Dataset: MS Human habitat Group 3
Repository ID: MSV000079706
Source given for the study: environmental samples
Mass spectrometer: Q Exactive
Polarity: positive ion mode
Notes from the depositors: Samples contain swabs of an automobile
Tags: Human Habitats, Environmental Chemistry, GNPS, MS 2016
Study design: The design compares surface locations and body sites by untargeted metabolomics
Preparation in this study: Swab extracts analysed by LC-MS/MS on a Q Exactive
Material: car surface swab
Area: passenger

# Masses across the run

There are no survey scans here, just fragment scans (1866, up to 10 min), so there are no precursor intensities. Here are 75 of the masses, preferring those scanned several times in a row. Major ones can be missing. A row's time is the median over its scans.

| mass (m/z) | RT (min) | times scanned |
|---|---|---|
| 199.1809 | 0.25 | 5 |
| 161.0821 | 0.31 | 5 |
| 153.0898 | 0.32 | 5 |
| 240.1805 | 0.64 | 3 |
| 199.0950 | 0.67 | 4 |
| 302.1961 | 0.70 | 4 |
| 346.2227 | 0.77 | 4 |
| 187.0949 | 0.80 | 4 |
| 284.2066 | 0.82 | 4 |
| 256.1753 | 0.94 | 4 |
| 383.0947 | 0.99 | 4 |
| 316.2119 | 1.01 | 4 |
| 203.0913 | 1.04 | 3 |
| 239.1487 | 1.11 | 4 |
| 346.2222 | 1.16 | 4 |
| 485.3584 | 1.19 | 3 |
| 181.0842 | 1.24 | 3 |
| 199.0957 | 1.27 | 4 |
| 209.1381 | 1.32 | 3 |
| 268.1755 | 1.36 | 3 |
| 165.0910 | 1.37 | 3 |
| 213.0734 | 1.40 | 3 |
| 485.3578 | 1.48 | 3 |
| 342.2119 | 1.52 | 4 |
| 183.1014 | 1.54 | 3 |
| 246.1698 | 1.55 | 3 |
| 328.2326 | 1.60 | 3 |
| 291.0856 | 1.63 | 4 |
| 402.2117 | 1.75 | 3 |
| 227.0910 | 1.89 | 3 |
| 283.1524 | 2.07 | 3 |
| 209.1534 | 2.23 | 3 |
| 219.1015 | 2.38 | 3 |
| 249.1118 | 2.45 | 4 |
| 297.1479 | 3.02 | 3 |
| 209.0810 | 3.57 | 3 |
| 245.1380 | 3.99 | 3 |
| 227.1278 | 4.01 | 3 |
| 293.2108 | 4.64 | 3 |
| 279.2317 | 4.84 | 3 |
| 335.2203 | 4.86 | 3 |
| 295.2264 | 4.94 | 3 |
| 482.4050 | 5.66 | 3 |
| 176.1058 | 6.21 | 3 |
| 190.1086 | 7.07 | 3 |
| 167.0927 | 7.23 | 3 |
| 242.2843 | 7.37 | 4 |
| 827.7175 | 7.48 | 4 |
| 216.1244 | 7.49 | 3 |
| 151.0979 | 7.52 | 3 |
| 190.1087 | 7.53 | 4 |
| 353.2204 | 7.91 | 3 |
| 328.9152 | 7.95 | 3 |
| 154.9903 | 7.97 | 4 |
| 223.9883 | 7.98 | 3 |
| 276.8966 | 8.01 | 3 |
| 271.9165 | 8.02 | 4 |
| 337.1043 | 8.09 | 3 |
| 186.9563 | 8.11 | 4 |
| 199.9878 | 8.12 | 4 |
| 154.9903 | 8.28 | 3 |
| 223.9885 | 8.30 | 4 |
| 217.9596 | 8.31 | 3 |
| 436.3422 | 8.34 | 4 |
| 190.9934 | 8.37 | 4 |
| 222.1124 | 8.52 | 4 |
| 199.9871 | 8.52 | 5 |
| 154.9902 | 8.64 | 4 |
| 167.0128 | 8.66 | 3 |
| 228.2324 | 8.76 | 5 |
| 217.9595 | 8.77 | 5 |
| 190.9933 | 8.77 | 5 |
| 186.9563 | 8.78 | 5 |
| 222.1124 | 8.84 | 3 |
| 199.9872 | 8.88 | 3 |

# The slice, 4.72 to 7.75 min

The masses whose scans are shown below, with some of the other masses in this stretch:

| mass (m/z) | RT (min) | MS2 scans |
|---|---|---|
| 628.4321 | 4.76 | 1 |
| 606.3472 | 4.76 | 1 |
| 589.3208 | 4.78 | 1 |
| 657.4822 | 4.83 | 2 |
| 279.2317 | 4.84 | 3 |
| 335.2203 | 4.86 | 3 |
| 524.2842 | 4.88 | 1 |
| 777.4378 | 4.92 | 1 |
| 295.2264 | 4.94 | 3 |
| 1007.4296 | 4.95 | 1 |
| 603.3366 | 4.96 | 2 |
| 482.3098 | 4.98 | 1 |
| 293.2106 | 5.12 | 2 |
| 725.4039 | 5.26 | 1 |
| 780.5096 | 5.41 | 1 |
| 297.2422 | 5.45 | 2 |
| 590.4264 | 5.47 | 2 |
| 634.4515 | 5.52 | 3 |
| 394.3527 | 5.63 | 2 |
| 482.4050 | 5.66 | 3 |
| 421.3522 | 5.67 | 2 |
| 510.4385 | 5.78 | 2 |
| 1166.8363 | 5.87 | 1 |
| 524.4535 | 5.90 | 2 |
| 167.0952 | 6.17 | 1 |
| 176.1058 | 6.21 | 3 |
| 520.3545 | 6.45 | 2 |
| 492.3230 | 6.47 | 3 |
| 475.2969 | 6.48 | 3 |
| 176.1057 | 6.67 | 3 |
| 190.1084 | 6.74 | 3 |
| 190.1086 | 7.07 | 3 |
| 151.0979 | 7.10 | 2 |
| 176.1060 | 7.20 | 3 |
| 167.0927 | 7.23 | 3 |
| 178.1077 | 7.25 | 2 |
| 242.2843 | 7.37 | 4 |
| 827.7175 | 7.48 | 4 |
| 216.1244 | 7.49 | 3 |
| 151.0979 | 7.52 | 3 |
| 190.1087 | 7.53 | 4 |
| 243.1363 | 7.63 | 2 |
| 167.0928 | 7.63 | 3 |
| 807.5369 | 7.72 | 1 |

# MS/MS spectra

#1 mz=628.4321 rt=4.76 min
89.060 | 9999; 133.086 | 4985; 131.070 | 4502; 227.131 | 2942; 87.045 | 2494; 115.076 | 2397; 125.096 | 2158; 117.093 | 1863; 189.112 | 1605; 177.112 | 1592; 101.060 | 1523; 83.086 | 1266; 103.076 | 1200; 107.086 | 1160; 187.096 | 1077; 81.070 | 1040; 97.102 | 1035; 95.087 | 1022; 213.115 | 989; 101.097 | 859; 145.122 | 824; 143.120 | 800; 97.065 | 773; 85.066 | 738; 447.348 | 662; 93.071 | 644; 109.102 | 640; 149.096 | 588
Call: Fragments with one fitting formula: 131.070 C6H11O3+, 125.096 C8H13O+, 115.076 C6H11O2+, 109.102 C8H13+, 107.086 C8H11+, 103.076 C5H11O2+, 101.097 C6H13O+, 101.060 C5H9O2+, 97.102 C7H13+, 97.065 C6H9O+, 89.060 C4H9O2+, 87.045 C4H7O2+, 83.086 C6H11+, 81.070 C6H9+. Candidate ion formulas, none certain: C34H63NO7P+ 0.33. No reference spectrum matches.

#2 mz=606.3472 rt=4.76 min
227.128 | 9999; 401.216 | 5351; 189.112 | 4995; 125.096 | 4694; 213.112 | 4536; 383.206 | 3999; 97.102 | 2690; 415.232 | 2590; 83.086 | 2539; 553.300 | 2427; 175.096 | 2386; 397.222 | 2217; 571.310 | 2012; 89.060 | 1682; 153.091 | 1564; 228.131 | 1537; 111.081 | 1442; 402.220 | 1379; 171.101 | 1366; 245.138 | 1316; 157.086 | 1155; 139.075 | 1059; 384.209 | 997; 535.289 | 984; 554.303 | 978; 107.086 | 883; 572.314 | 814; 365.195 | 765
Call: Ion formula probably C29H52NO12+.
Annotated peaks:
  83.086: C6H11+
  89.060: C4H9O2+
  97.102: C7H13+
  107.086: C8H11+
  111.081: C7H11O+
  125.096: C8H13O+
  139.075: C8H11O2+
  153.091: C9H13O2+
  157.086: C8H13O3+
  171.101: C9H15O3+
  175.096: C8H15O4+
  189.112: C9H17O4+
  213.112: C11H17O4+
  227.128: C12H19O4+
  245.138: C12H21O5+
  383.206: C20H31O7+
  397.222: C21H33O7+
  401.216: C20H33O8+
  415.232: C21H35O8+ (C8H17NO4 lost)
  553.300: C29H45O10+ (2 H2O + NH3 lost)
  571.310: C29H47O11+ (H2O + NH3 lost)

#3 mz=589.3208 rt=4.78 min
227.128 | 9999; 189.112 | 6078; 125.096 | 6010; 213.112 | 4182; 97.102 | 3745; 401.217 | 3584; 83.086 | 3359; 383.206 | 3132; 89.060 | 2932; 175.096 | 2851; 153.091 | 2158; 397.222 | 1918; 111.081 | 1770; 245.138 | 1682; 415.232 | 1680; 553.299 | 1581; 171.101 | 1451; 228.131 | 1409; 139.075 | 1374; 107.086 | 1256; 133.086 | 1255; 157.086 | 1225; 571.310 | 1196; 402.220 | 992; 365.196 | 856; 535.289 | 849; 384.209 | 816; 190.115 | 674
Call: Ion formula probably C29H49O12+.
Annotated peaks:
  83.086: C6H11+
  89.060: C4H9O2+
  97.102: C7H13+
  107.086: C8H11+
  111.081: C7H11O+
  125.096: C8H13O+
  139.075: C8H11O2+
  153.091: C9H13O2+
  157.086: C8H13O3+
  171.101: C9H15O3+
  175.096: C8H15O4+
  189.112: C9H17O4+
  213.112: C11H17O4+
  227.128: C12H19O4+
  245.138: C12H21O5+
  365.196: C20H29O6+
  383.206: C20H31O7+
  397.222: C21H33O7+ (C8H16O5 lost)
  401.217: C20H33O8+ (C9H16O4 lost)
  415.232: C21H35O8+ (C8H14O4 lost)
  535.289: C29H43O9+ (3 H2O lost)
  553.299: C29H45O10+ (2 H2O lost)
  571.310: C29H47O11+ (H2O lost)

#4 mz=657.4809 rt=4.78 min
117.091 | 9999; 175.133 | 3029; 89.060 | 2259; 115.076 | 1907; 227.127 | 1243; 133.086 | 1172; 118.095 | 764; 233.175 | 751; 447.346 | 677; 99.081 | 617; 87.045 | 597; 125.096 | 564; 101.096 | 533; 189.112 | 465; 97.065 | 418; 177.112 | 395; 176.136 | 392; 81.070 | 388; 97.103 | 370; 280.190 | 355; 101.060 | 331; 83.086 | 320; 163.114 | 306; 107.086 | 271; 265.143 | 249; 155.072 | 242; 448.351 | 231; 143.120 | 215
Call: Likely PPG (11), CC(O)COC(C)COC(C)COC(C)COC(C)COC(C)COC(C)COC(C)COC(C)COC(C)COC(C)CO (C33H68O12, [M+H]+). This scan alone may not settle the call.
Structure candidates for C33H68O12 [M+H]+, most likely first:
  PPG (11), CC(O)COC(C)COC(C)COC(C)COC(C)COC(C)COC(C)COC(C)COC(C)COC(C)COC(C)CO 0.72
  something else 0.28
Annotated peaks:
  87.045: C4H7O2+
  89.060: C4H9O2+ (*COC(C)CO)
  97.065: C6H9O+
  99.081: C6H11O+
  101.096: C6H13O+
  115.076: C6H11O2+
  117.091: C6H13O2+
  125.096: C8H13O+
  175.133: C9H19O3+
  189.112: C9H17O4+
  227.127: C12H19O4+
  233.175: C12H25O4+

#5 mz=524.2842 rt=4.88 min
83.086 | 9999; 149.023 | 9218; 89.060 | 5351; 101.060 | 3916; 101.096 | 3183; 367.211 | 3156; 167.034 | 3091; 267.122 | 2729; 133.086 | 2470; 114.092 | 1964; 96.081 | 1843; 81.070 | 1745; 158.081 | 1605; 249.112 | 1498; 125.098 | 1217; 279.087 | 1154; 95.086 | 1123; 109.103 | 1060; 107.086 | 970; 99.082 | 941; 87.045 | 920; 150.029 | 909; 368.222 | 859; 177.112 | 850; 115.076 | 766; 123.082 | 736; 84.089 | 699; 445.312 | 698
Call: Candidate ion formulas, none certain: C27H42NO9+ 0.85. Under C27H42NO9+: fragment formulas: 367.211 C20H31O6+, 279.087 C14H15O6+, 267.122 C14H19O5+, 249.112 C14H17O4+, 177.112 C8H17O4+, 167.034 C8H7O4+, 158.081 C7H12NO3+, 149.023 C8H5O3+, 115.076 C6H11O2+, 114.092 C6H12NO+, 107.086 C8H11+, 101.096 C6H13O+, 101.060 C5H9O2+, 96.081 C6H10N+, 95.086 C7H11+, 89.060 C4H9O2+, 87.045 C4H7O2+, 83.086 C6H11+, 81.070 C6H9+. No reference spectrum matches.

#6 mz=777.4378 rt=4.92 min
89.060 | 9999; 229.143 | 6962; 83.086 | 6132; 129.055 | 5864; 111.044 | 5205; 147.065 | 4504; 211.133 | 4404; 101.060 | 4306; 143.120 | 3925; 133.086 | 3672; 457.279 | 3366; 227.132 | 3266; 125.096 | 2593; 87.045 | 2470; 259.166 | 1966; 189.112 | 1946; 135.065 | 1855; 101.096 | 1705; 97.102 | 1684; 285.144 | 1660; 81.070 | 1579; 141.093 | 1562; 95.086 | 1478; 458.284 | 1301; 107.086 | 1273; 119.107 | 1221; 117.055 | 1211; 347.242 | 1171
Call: Fragments with one fitting formula: 129.055 C6H9O3+, 125.096 C8H13O+, 119.107 C6H15O2+, 117.055 C5H9O3+, 111.044 C6H7O2+, 107.086 C8H11+, 101.096 C6H13O+, 101.060 C5H9O2+, 97.102 C7H13+, 95.086 C7H11+, 89.060 C4H9O2+, 87.045 C4H7O2+, 83.086 C6H11+, 81.070 C6H9+. No formula scored well. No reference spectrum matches.

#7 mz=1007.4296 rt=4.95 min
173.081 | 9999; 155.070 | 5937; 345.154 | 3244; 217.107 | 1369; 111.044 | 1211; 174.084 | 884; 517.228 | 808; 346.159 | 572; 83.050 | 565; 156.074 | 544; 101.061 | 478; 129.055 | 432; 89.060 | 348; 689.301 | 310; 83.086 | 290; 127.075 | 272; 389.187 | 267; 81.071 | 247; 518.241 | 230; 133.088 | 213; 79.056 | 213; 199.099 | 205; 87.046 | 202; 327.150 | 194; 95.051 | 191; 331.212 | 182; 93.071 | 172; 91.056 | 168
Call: Fragments with one fitting formula: 111.044 C6H7O2+, 83.050 C5H7O+. No formula scored well. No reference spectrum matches.

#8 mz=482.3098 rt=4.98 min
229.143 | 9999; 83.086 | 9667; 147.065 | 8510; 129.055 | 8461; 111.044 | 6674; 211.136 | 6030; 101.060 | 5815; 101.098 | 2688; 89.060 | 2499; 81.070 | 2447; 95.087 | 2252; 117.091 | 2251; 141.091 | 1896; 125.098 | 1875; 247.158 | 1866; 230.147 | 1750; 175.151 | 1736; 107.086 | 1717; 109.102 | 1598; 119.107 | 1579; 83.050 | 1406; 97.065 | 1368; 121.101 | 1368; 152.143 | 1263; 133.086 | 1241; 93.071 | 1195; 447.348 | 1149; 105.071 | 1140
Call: Ion formula probably C26H44NO7+.
Annotated peaks:
  81.070: C6H9+
  83.050: C5H7O+
  83.086: C6H11+
  97.065: C6H9O+
  101.060: C5H9O2+
  107.086: C8H11+
  109.102: C8H13+
  111.044: C6H7O2+
  117.091: C6H13O2+
  119.107: C6H15O2+
  121.101: C9H13+
  129.055: C6H9O3+
  141.091: C8H13O2+
  147.065: C6H11O4+
  152.143: C10H18N+
  211.136: C15H17N+•
  229.143: C12H21O4+
  247.158: C15H21NO2+•

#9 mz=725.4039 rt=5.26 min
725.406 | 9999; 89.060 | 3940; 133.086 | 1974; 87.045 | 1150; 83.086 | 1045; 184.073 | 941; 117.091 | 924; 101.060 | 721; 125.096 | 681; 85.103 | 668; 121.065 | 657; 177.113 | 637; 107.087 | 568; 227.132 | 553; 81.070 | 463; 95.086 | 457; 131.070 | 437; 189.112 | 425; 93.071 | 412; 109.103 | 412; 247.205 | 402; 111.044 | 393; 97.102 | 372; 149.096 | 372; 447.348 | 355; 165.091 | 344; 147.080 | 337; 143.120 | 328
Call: Likely formula C36H62O13 ([M+Na]+, ion C36H62NaO13+). This ion alone may not settle the call.
Annotated peaks:
  81.070: C6H9+
  83.086: C6H11+
  87.045: C4H7O2+
  89.060: C4H9O2+
  95.086: C7H11+
  97.102: C7H13+
  101.060: C5H9O2+
  111.044: C6H7O2+
  117.091: C6H13O2+
  121.065: C8H9O+
  125.096: C8H13O+
  131.070: C6H11O3+
  147.080: C10H11O+
  149.096: C10H13O+
  165.091: C10H13O2+
  177.113: C8H17O4+
  189.112: C9H17O4+
  247.205: C17H27O+
  725.406: precursor

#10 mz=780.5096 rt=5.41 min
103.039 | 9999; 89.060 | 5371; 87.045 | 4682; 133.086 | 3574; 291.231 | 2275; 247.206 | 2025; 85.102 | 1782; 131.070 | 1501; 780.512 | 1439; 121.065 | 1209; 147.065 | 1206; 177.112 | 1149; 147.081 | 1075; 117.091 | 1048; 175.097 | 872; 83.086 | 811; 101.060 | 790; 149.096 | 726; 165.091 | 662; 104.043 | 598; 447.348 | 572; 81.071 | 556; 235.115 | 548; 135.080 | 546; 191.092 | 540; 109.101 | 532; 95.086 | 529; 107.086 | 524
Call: [M+NH4]+ of C39H70O14; a weak lead is CCCCCCCCCc1ccc(OCCOCCOCCOCCOCCOCCOCCOCCOCCOCCOCCOCC(=O)O)cc1 or something close to it.
Structure candidates for C39H70O14 [M+NH4]+, most likely first:
  CCCCCCCCCc1ccc(OCCOCCOCCOCCOCCOCCOCCOCCOCCOCCOCCOCC(=O)O)cc1 0.43
  CCC(C)CCC(CC)c1ccc(OCCOCCOCCOCCOCCOCCOCCOCCOCCOCCOCCOCC(=O)O)cc1 0.06
  something else 0.51
Annotated peaks:
  81.071: C6H9+
  83.086: C6H11+
  85.102: C6H13+
  87.045: C4H7O2+
  89.060: C4H9O2+
  95.086: C7H11+
  101.060: C5H9O2+
  103.039: C4H7O3+
  107.086: C8H11+
  109.101: C8H13+
  117.091: C6H13O2+
  121.065: C8H9O+
  131.070: C6H11O3+
  135.080: C9H11O+
  147.065: C6H11O4+
  147.081: C10H11O+
  149.096: C10H13O+
  165.091: C10H13O2+
  175.097: C8H15O4+
  177.112: C8H17O4+
  191.092: C8H15O5+
  247.206: C17H27O+
  291.231: C19H31O2+
  780.512: precursor

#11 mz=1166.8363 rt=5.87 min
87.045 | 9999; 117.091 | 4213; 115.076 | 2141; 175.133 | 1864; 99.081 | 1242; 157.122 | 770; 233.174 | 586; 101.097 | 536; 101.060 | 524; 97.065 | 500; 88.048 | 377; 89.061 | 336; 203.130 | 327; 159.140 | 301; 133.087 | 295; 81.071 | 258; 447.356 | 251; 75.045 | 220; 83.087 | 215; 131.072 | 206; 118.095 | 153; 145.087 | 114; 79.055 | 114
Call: Ion formula probably C58H120NO21+. This ion alone may not settle the call.
Annotated peaks:
  87.045: C4H7O2+
  97.065: C6H9O+
  99.081: C6H11O+
  101.060: C5H9O2+
  101.097: C6H13O+
  115.076: C6H11O2+
  117.091: C6H13O2+
  157.122: C9H17O2+
  175.133: C9H19O3+
  233.174: C12H25O4+

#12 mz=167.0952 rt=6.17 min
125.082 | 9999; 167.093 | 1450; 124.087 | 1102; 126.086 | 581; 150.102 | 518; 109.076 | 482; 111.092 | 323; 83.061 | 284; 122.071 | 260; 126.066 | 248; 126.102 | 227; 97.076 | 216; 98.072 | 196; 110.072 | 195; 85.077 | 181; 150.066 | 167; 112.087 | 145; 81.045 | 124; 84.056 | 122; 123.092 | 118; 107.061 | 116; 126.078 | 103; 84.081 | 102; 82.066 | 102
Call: No formula scored well. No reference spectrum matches.

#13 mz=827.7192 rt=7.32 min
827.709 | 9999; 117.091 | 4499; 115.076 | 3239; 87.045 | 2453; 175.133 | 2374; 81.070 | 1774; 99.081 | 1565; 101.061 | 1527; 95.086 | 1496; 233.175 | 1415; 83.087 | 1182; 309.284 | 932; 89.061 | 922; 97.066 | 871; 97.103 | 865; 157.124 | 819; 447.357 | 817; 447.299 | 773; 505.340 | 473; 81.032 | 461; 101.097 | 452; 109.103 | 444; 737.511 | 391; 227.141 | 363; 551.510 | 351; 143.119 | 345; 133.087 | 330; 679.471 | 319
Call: Fragments with one fitting formula: 117.091 C6H13O2+, 115.076 C6H11O2+, 101.061 C5H9O2+, 99.081 C6H11O+, 95.086 C7H11+, 87.045 C4H7O2+, 81.070 C6H9+. No formula scored well. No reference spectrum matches.

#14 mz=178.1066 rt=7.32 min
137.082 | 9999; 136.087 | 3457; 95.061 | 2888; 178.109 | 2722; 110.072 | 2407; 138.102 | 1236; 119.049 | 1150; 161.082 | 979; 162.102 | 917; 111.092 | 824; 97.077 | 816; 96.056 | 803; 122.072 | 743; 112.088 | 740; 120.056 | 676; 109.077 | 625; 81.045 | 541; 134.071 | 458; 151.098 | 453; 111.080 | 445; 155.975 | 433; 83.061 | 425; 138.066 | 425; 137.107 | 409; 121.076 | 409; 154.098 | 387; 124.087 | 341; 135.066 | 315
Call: Fragments with one fitting formula: 111.092 C6H11N2+, 110.072 C5H8N3+, 109.077 C6H9N2+, 97.077 C5H9N2+, 95.061 C5H7N2+, 81.045 C4H5N2+. No formula scored well. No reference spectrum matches.

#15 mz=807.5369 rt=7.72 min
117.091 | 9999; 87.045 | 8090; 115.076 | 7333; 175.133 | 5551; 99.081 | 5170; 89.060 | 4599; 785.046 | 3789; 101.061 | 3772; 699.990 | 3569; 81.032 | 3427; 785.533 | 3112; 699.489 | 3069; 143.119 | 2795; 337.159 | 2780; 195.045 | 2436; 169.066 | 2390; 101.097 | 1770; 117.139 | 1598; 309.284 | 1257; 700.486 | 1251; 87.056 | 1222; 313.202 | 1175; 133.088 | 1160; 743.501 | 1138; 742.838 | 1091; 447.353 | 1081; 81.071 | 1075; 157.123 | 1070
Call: Ion formula probably C44H75N2O11+.
Annotated peaks:
  81.071: C6H9+
  87.045: C4H7O2+
  87.056: C3H7N2O+
  99.081: C6H11O+
  101.097: C6H13O+
  115.076: C6H11O2+
  117.091: C6H13O2+
  117.139: C6H17N2+
  157.123: C9H17O2+
  169.066: C12H9O+
  175.133: C9H19O3+
  195.045: C13H7O2+
  313.202: C17H29O5+
  337.159: C25H21O+
  700.486: C37H68N2O10+•
  743.501: C43H69NO9+•

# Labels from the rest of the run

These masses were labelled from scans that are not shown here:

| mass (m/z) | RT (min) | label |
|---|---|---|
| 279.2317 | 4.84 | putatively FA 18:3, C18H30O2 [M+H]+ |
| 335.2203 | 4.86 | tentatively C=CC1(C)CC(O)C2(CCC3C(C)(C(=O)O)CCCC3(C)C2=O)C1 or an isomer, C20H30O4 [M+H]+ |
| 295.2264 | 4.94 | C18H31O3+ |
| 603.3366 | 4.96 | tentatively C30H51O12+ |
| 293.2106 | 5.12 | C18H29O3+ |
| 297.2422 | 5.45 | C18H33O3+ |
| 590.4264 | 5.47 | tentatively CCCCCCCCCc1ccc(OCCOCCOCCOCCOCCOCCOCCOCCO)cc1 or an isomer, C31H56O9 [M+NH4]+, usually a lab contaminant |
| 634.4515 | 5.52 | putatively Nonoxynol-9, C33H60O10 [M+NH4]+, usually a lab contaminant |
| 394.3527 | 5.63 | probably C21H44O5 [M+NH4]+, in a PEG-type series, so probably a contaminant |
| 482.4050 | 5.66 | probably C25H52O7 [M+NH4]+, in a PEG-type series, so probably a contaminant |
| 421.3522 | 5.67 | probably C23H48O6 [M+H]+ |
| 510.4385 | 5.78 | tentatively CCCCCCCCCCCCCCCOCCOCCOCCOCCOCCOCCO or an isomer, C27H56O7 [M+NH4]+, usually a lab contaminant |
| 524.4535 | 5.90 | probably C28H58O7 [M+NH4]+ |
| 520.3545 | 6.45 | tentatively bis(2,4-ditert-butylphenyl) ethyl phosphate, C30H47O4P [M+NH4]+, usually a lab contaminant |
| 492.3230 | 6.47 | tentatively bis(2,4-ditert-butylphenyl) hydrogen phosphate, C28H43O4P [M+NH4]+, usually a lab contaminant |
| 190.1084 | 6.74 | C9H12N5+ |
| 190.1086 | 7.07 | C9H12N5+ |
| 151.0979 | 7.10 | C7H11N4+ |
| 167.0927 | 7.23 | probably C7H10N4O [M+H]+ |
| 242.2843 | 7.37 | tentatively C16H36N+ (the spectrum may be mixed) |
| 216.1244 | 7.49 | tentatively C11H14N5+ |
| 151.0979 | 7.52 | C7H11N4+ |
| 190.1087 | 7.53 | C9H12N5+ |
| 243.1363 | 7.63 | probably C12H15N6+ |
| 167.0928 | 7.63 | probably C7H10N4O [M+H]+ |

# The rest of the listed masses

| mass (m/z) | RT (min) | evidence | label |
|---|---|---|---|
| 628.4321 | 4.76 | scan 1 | unassigned |
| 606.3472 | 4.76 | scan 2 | tentatively C29H52NO12+ |
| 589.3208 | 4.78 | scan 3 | tentatively C29H49O12+ |
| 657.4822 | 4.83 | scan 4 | likely PPG (11), C33H68O12 [M+H]+, usually a lab contaminant |
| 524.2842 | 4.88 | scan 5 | unassigned |
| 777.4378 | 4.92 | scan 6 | unassigned |
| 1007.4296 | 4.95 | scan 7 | unassigned |
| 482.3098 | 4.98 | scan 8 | tentatively C26H44NO7+ |
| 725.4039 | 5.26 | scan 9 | probably C36H62O13 [M+Na]+ |
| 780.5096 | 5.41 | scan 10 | tentatively CCCCCCCCCc1ccc(OCCOCCOCCOCCOCCOCCOCCOCCOCCOCCOCCOCC(=O)O)cc1 or an isomer, C39H70O14 [M+NH4]+, usually a lab contaminant |
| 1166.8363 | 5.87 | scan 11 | tentatively C58H120NO21+ |
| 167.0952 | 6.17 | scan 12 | unassigned |
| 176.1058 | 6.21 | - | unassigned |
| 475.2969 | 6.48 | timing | probably [M+H]+ of the molecule that gives 492.3230 (C28H43O4P), usually a lab contaminant |
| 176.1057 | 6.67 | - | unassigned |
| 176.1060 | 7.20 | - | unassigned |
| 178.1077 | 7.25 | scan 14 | unassigned |
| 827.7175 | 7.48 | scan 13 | unassigned |
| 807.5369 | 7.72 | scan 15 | tentatively C44H75N2O11+ |

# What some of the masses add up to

- At 6.47 min, 2 masses probably come from one molecule, tentatively bis(2,4-ditert-butylphenyl) hydrogen phosphate (C28H43O4P), usually a lab contaminant: 492.3230 [M+NH4]+ and 475.2969 [M+H]+.